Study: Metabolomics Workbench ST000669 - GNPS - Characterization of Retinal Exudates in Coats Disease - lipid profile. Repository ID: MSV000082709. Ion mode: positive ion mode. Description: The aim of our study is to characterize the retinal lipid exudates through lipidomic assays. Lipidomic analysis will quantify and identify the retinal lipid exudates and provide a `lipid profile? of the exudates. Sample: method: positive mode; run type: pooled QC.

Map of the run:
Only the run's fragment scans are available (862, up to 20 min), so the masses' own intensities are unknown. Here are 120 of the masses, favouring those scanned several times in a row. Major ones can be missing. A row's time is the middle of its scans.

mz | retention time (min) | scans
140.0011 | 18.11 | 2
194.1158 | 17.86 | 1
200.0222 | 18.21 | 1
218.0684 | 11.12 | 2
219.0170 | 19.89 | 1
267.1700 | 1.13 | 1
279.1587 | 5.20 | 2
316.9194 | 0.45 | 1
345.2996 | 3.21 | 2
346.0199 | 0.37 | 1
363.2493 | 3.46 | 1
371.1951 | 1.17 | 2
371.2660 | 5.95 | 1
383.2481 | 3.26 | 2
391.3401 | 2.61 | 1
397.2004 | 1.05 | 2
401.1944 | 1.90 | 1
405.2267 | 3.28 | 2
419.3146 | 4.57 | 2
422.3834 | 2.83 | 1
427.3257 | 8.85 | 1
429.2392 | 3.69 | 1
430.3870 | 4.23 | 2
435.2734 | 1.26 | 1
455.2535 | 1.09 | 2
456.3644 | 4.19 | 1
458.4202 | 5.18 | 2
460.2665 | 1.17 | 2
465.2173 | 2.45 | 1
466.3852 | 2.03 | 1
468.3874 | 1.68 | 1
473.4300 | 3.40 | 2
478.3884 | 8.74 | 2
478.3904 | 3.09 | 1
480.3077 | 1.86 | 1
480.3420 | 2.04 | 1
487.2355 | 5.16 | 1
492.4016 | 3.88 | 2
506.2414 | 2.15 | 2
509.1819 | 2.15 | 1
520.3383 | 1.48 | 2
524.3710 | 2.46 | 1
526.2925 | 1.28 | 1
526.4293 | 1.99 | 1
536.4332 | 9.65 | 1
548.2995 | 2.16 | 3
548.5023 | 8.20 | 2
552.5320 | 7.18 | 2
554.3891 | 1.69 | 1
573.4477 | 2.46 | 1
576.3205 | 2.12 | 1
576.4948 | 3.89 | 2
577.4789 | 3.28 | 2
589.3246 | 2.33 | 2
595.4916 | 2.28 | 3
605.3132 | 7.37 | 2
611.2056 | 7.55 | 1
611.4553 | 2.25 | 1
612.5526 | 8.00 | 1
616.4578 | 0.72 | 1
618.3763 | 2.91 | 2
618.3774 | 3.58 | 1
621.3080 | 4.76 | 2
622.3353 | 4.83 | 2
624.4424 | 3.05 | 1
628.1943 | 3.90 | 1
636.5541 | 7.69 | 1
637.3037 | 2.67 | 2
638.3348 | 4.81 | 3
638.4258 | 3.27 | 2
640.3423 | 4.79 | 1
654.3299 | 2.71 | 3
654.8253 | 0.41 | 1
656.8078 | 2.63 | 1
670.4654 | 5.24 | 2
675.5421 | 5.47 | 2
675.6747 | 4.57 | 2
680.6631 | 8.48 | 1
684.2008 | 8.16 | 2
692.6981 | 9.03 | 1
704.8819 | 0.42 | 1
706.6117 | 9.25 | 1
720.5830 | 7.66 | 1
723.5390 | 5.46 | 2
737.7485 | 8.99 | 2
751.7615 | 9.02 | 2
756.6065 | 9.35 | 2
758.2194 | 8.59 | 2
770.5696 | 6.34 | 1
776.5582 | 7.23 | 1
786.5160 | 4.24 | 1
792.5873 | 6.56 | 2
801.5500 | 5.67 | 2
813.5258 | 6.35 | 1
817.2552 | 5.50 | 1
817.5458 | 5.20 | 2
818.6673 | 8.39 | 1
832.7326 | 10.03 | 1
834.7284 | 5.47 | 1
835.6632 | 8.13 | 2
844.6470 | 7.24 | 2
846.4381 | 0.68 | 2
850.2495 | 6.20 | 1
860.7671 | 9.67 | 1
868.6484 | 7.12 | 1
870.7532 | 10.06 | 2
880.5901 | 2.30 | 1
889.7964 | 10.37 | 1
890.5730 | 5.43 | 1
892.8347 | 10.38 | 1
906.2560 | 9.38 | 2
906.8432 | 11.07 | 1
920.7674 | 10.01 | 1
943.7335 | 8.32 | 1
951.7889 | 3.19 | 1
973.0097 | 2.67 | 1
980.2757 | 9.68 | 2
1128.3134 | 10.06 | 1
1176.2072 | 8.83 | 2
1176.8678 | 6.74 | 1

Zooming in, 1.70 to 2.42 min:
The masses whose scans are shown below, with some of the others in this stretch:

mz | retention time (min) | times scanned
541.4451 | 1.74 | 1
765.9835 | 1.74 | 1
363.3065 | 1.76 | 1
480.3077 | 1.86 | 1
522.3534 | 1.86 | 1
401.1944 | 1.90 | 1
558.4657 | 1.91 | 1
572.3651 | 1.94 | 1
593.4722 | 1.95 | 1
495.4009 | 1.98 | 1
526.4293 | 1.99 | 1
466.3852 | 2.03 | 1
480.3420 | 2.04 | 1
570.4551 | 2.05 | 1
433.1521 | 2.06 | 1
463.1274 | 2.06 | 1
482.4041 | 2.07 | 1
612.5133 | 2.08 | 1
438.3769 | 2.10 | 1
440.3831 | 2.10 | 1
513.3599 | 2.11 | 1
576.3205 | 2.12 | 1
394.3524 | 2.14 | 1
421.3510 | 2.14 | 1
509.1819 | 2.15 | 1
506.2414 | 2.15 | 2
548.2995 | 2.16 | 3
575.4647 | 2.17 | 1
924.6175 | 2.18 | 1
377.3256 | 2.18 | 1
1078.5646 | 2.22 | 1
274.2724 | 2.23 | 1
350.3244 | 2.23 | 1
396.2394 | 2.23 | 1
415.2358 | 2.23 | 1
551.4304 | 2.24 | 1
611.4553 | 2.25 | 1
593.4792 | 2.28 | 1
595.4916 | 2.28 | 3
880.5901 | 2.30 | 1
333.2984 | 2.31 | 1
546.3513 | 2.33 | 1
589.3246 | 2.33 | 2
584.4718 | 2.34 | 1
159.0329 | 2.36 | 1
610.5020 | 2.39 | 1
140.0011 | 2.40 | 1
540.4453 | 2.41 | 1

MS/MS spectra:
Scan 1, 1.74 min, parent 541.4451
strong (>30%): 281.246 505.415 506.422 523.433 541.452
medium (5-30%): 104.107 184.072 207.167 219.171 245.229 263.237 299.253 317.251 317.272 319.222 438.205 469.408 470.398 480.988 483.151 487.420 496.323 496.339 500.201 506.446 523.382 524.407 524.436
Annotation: Best ion formula, uncertain: C32H61O6+.

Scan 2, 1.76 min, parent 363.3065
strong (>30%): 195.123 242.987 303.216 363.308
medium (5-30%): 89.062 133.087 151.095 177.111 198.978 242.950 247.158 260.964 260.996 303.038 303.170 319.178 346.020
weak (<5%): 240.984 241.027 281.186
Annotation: Best ion formula, uncertain: C20H43O5+. A better scan would help confirm this.

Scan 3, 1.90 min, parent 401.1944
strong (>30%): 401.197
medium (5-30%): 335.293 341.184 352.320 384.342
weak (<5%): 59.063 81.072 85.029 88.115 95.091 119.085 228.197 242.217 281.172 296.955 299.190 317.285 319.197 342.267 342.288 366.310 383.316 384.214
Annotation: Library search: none. No confident formula. Fragments with one fitting formula: 119.085 C9H11+, 85.029 C4H5O2+.

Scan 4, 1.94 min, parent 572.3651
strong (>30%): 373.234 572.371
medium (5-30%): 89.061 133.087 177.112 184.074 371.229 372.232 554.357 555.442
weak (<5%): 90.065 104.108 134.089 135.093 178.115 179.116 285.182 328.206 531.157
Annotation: Likely formula C30H54NO7P ([M+H]+, ion C30H55NO7P+).
Peaks: m/z 104.108 C5H14NO+; m/z 184.074 C5H15NO4P+; m/z 285.182 C12H30O5P+; m/z 328.206 C17H31NO3P+; m/z 372.232 C19H35NO4P+; m/z 373.234 C16H38O7P+; m/z 554.357 C30H53NO6P+ (H2O lost); m/z 572.371 C30H55NO7P+ precursor

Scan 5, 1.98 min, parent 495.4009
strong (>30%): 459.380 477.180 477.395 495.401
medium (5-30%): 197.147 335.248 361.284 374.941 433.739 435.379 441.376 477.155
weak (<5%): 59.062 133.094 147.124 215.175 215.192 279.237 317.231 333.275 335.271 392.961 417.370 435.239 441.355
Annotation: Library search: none. No confident formula. Precursor loses 2 H2O to 459.380, C2H4O2 to 435.379. Fragments with one fitting formula: 147.124 C5H15N4O+.

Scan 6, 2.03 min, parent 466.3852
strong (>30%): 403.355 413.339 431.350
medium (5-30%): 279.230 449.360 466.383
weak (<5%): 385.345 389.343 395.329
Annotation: Tentatively the lipid FA 28:4;O2 (C28H48O4, [M+NH4]+).
Peaks: m/z 279.230 C18H31O2+; m/z 385.345 C27H45O+; m/z 389.343 C26H45O2+ (C2H7NO2 lost); m/z 395.329 C28H43O+; m/z 403.355 C27H47O2+ (CH5NO2 lost); m/z 413.339 C28H45O2+ (2 H2O + NH3 lost); m/z 431.350 C28H47O3+ (H2O + NH3 lost); m/z 449.360 C28H49O4+ (NH3 lost)

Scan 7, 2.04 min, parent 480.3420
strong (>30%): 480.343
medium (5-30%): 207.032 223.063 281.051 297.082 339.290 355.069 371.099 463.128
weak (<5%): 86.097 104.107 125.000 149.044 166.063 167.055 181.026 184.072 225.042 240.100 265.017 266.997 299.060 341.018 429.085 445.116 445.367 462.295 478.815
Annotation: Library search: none. No confident formula. Fragments with one fitting formula: 104.107 C5H14NO+, 86.097 C5H12N+.

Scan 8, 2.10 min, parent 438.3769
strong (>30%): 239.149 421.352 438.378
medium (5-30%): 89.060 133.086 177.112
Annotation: Likely formula C23H48O6 ([M+NH4]+, ion C23H52NO6+). Class: Organooxygen compounds.
Peaks: m/z 239.149 C10H23O6+; m/z 421.352 C23H49O6+ (NH3 lost); m/z 438.378 C23H52NO6+ precursor
Candidates for C23H48O6 [M+NH4]+, with the chance of each: 2-[2-[2-[2-(2-tridecoxyethoxy)ethoxy]ethoxy]ethoxy]ethanol, CCCCCCCCCCCCCOCCOCCOCCOCCOCCO: 20%; CCCCCCCCCCCC(C)OCCOCCOCCOCCOCCO (in silico): 8%; CC(C)CC(C)CCCC(C)CCOCCOCCOCCOCCOCCO: 3%; other: 69%

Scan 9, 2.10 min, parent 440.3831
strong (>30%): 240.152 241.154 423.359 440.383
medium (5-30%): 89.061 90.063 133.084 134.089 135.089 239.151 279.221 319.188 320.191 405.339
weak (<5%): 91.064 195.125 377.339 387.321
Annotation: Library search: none. No confident formula. Precursor loses NH3 to 423.359. Fragments with one fitting formula: 89.061 C4H9O2+.

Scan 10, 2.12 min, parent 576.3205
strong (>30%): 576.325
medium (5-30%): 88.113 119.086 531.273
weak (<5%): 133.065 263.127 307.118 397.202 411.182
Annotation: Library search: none. No confident formula. Fragments with one fitting formula: 119.086 C9H11+, 88.113 C5H14N+.

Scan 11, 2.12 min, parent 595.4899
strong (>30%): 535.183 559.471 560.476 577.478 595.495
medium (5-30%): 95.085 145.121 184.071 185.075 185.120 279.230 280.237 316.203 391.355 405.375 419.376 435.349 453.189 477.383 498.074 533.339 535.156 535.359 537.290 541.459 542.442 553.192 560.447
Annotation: Likely formula C36H66O6 ([M+H]+, ion C36H67O6+).
Peaks: m/z 95.085 C7H11+; m/z 279.230 C18H31O2+; m/z 391.355 C26H47O2+; m/z 405.375 C27H49O2+; m/z 435.349 C27H47O4+; m/z 541.459 C36H61O3+ (3 H2O lost); m/z 559.471 C36H63O4+ (2 H2O lost); m/z 560.476 C36H64O4+•; m/z 577.478 C36H65O5+ (H2O lost); m/z 595.495 C36H67O6+ precursor

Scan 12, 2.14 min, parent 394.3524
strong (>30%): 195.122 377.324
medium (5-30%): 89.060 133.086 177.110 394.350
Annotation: Likely formula C21H44O5 ([M+NH4]+, ion C21H48NO5+). Class: Organooxygen compounds.
Peaks: m/z 195.122 C8H19O5+; m/z 377.324 C21H45O5+ (NH3 lost); m/z 394.350 C21H48NO5+ precursor
Candidates for C21H44O5 [M+NH4]+, with the chance of each: 2-[2-[2-(2-tridecoxyethoxy)ethoxy]ethoxy]ethanol, CCCCCCCCCCCCCOCCOCCOCCOCCO: 26%; 2-[2-[2-[2-(11-methyldodecoxy)ethoxy]ethoxy]ethoxy]ethanol, CC(C)CCCCCCCCCCOCCOCCOCCOCCO: 3%; other: 71%

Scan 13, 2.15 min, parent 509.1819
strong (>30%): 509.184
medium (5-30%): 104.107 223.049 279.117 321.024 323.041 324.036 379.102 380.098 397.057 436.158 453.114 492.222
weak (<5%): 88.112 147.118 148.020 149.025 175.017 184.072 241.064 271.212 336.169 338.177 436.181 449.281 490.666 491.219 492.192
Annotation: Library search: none. No confident formula. Fragments with one fitting formula: 104.107 C5H14NO+, 88.112 C5H14N+.

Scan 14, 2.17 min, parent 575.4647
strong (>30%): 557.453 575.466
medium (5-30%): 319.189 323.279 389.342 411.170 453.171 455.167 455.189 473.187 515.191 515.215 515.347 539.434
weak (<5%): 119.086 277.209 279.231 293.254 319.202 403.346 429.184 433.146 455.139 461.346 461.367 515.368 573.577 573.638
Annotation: Best ion formula, uncertain: C36H63O5+.

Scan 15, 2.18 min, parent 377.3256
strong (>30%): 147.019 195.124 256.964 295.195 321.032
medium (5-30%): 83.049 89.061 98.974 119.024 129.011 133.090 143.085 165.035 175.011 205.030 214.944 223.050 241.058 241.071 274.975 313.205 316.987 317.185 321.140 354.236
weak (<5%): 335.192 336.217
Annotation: Elutes with scan 12, and the two masses fit one molecule, C21H44O5, as [M+NH4]+ there and [M+H]+ here. So this ion is probably C21H45O5+.

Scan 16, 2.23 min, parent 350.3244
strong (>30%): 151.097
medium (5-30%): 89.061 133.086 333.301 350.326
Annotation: Tentatively 2-[2-(2-tridecoxyethoxy)ethoxy]ethanol, CCCCCCCCCCCCCOCCOCCOCCO or a related isomer (C19H40O4, [M+NH4]+). Class: Organooxygen compounds.
Peaks: m/z 151.097 C6H15O4+; m/z 333.301 C19H41O4+ (NH3 lost); m/z 350.326 C19H44NO4+ precursor

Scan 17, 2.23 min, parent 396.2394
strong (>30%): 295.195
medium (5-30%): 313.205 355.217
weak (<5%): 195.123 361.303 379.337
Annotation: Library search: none. Ranked ion formulas (unconfirmed): C18H38NO6S+, score 0.11.

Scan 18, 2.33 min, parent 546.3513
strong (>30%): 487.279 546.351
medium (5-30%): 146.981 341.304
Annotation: Probably LPC 18:0, C26H54NO7P, as [M+Na]+.
Peaks: m/z 146.981 C2H5NaO4P+; m/z 341.304 C21H41O3+; m/z 487.279 C23H45NaO7P+ (C3H9N lost); m/z 546.351 C26H54NNaO7P+ precursor

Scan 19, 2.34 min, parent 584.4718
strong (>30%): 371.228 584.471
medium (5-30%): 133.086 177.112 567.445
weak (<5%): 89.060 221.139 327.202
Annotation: Tentatively CCCCCCCCCCCCCCOCCOCCOCCOCCOCCOCCOCCOCCO or a related isomer (C30H62O9, [M+NH4]+).
Peaks: m/z 89.060 C4H9O2+; m/z 133.086 C6H13O3+; m/z 177.112 C8H17O4+; m/z 221.139 C10H21O5+; m/z 327.202 C14H31O8+; m/z 371.228 C16H35O9+; m/z 567.445 C30H63O9+ (NH3 lost); m/z 584.471 C30H66NO9+ precursor
Candidates for C30H62O9 [M+NH4]+, with the chance of each: CCCCCCCCCCCCCCOCCOCCOCCOCCOCCOCCOCCOCCO: 39%; CCCCCCCCCCCCC(C)OCCOCCOCCOCCOCCOCCOCCOCCO (in silico): 5%; other: 56%

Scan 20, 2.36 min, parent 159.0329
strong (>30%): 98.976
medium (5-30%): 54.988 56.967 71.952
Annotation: Reads as inorganic or metal-containing ion.

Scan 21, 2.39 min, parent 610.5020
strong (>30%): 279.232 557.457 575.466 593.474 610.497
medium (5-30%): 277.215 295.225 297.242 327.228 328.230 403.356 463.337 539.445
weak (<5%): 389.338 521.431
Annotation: Likely formula C36H64O6 ([M+NH4]+, ion C36H68NO6+).
Peaks: m/z 277.215 C18H29O2+; m/z 279.232 C18H31O2+; m/z 295.225 C18H31O3+; m/z 297.242 C18H33O3+; m/z 389.338 C26H45O2+; m/z 403.356 C27H47O2+; m/z 539.445 C36H59O3+; m/z 557.457 C36H61O4+ (2 H2O + NH3 lost); m/z 575.466 C36H63O5+ (H2O + NH3 lost); m/z 593.474 C36H65O6+ (NH3 lost); m/z 610.497 C36H68NO6+ precursor

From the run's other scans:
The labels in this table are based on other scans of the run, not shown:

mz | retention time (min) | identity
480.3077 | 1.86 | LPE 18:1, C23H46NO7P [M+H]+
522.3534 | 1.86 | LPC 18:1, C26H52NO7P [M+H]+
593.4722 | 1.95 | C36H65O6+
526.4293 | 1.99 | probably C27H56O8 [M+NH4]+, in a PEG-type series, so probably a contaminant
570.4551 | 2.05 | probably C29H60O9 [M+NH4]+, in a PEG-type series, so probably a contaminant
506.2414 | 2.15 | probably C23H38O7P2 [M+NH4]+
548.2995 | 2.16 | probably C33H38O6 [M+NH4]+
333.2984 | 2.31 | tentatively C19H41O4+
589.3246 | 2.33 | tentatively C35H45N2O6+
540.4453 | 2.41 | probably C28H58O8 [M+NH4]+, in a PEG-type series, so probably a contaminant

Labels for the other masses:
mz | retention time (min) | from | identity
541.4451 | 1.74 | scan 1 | tentatively C32H61O6+
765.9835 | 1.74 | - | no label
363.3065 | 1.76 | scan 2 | tentatively C20H43O5+
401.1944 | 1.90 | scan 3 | no label
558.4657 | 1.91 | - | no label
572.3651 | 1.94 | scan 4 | probably C30H54NO7P [M+H]+
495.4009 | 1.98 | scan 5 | no label
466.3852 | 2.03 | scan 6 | tentatively FA 28:4;O2, C28H48O4 [M+NH4]+
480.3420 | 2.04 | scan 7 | no label
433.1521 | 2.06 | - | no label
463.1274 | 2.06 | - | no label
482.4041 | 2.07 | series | likely a PEG-type polymer or detergent, in a series with steps of C2H4O
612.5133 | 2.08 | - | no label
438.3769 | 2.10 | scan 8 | probably C23H48O6 [M+NH4]+, in a PEG-type series, so probably a contaminant
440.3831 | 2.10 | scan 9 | no label
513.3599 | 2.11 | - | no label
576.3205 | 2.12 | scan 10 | no label
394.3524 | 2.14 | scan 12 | probably C21H44O5 [M+NH4]+, in a PEG-type series, so probably a contaminant
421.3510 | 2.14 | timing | probably [M+H]+ of the molecule that gives 438.3769 (C23H48O6), in a PEG-type series, so probably a contaminant
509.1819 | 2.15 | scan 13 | no label
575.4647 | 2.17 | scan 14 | tentatively C36H63O5+
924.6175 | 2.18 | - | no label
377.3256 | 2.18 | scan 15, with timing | probably [M+H]+ of the molecule that gives 394.3524 (C21H44O5), in a PEG-type series, so probably a contaminant
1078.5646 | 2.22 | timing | probably [2M+NH4]+ of the molecule that gives 548.2995 (C33H38O6)
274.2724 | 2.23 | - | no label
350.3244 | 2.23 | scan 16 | tentatively 2-[2-(2-tridecoxyethoxy)ethoxy]ethanol or an isomer, C19H40O4 [M+NH4]+, usually a lab contaminant
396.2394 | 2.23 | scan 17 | no label
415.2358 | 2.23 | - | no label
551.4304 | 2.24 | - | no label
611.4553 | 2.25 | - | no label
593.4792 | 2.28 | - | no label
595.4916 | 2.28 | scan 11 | probably C36H66O6 [M+H]+
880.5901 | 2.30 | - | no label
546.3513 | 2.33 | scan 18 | likely LPC 18:0, C26H54NO7P [M+Na]+
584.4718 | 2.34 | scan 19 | tentatively CCCCCCCCCCCCCCOCCOCCOCCOCCOCCOCCOCCOCCO or an isomer, C30H62O9 [M+NH4]+, usually a lab contaminant
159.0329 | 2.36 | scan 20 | probably an inorganic or metal-containing ion
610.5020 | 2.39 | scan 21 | probably C36H64O6 [M+NH4]+
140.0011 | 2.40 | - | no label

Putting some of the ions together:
- At 2.10 min, 2 masses probably come from one molecule, C23H48O6, in a PEG-type series, so probably a contaminant: 438.3769 [M+NH4]+ and 421.3510 [M+H]+.
- At 2.14 min, 2 masses probably come from one molecule, C21H44O5, in a PEG-type series, so probably a contaminant: 394.3524 [M+NH4]+ and 377.3256 [M+H]+.
- At 2.16 min, 2 masses probably come from one molecule, C33H38O6: 548.2995 [M+NH4]+ and 1078.5646 [2M+NH4]+.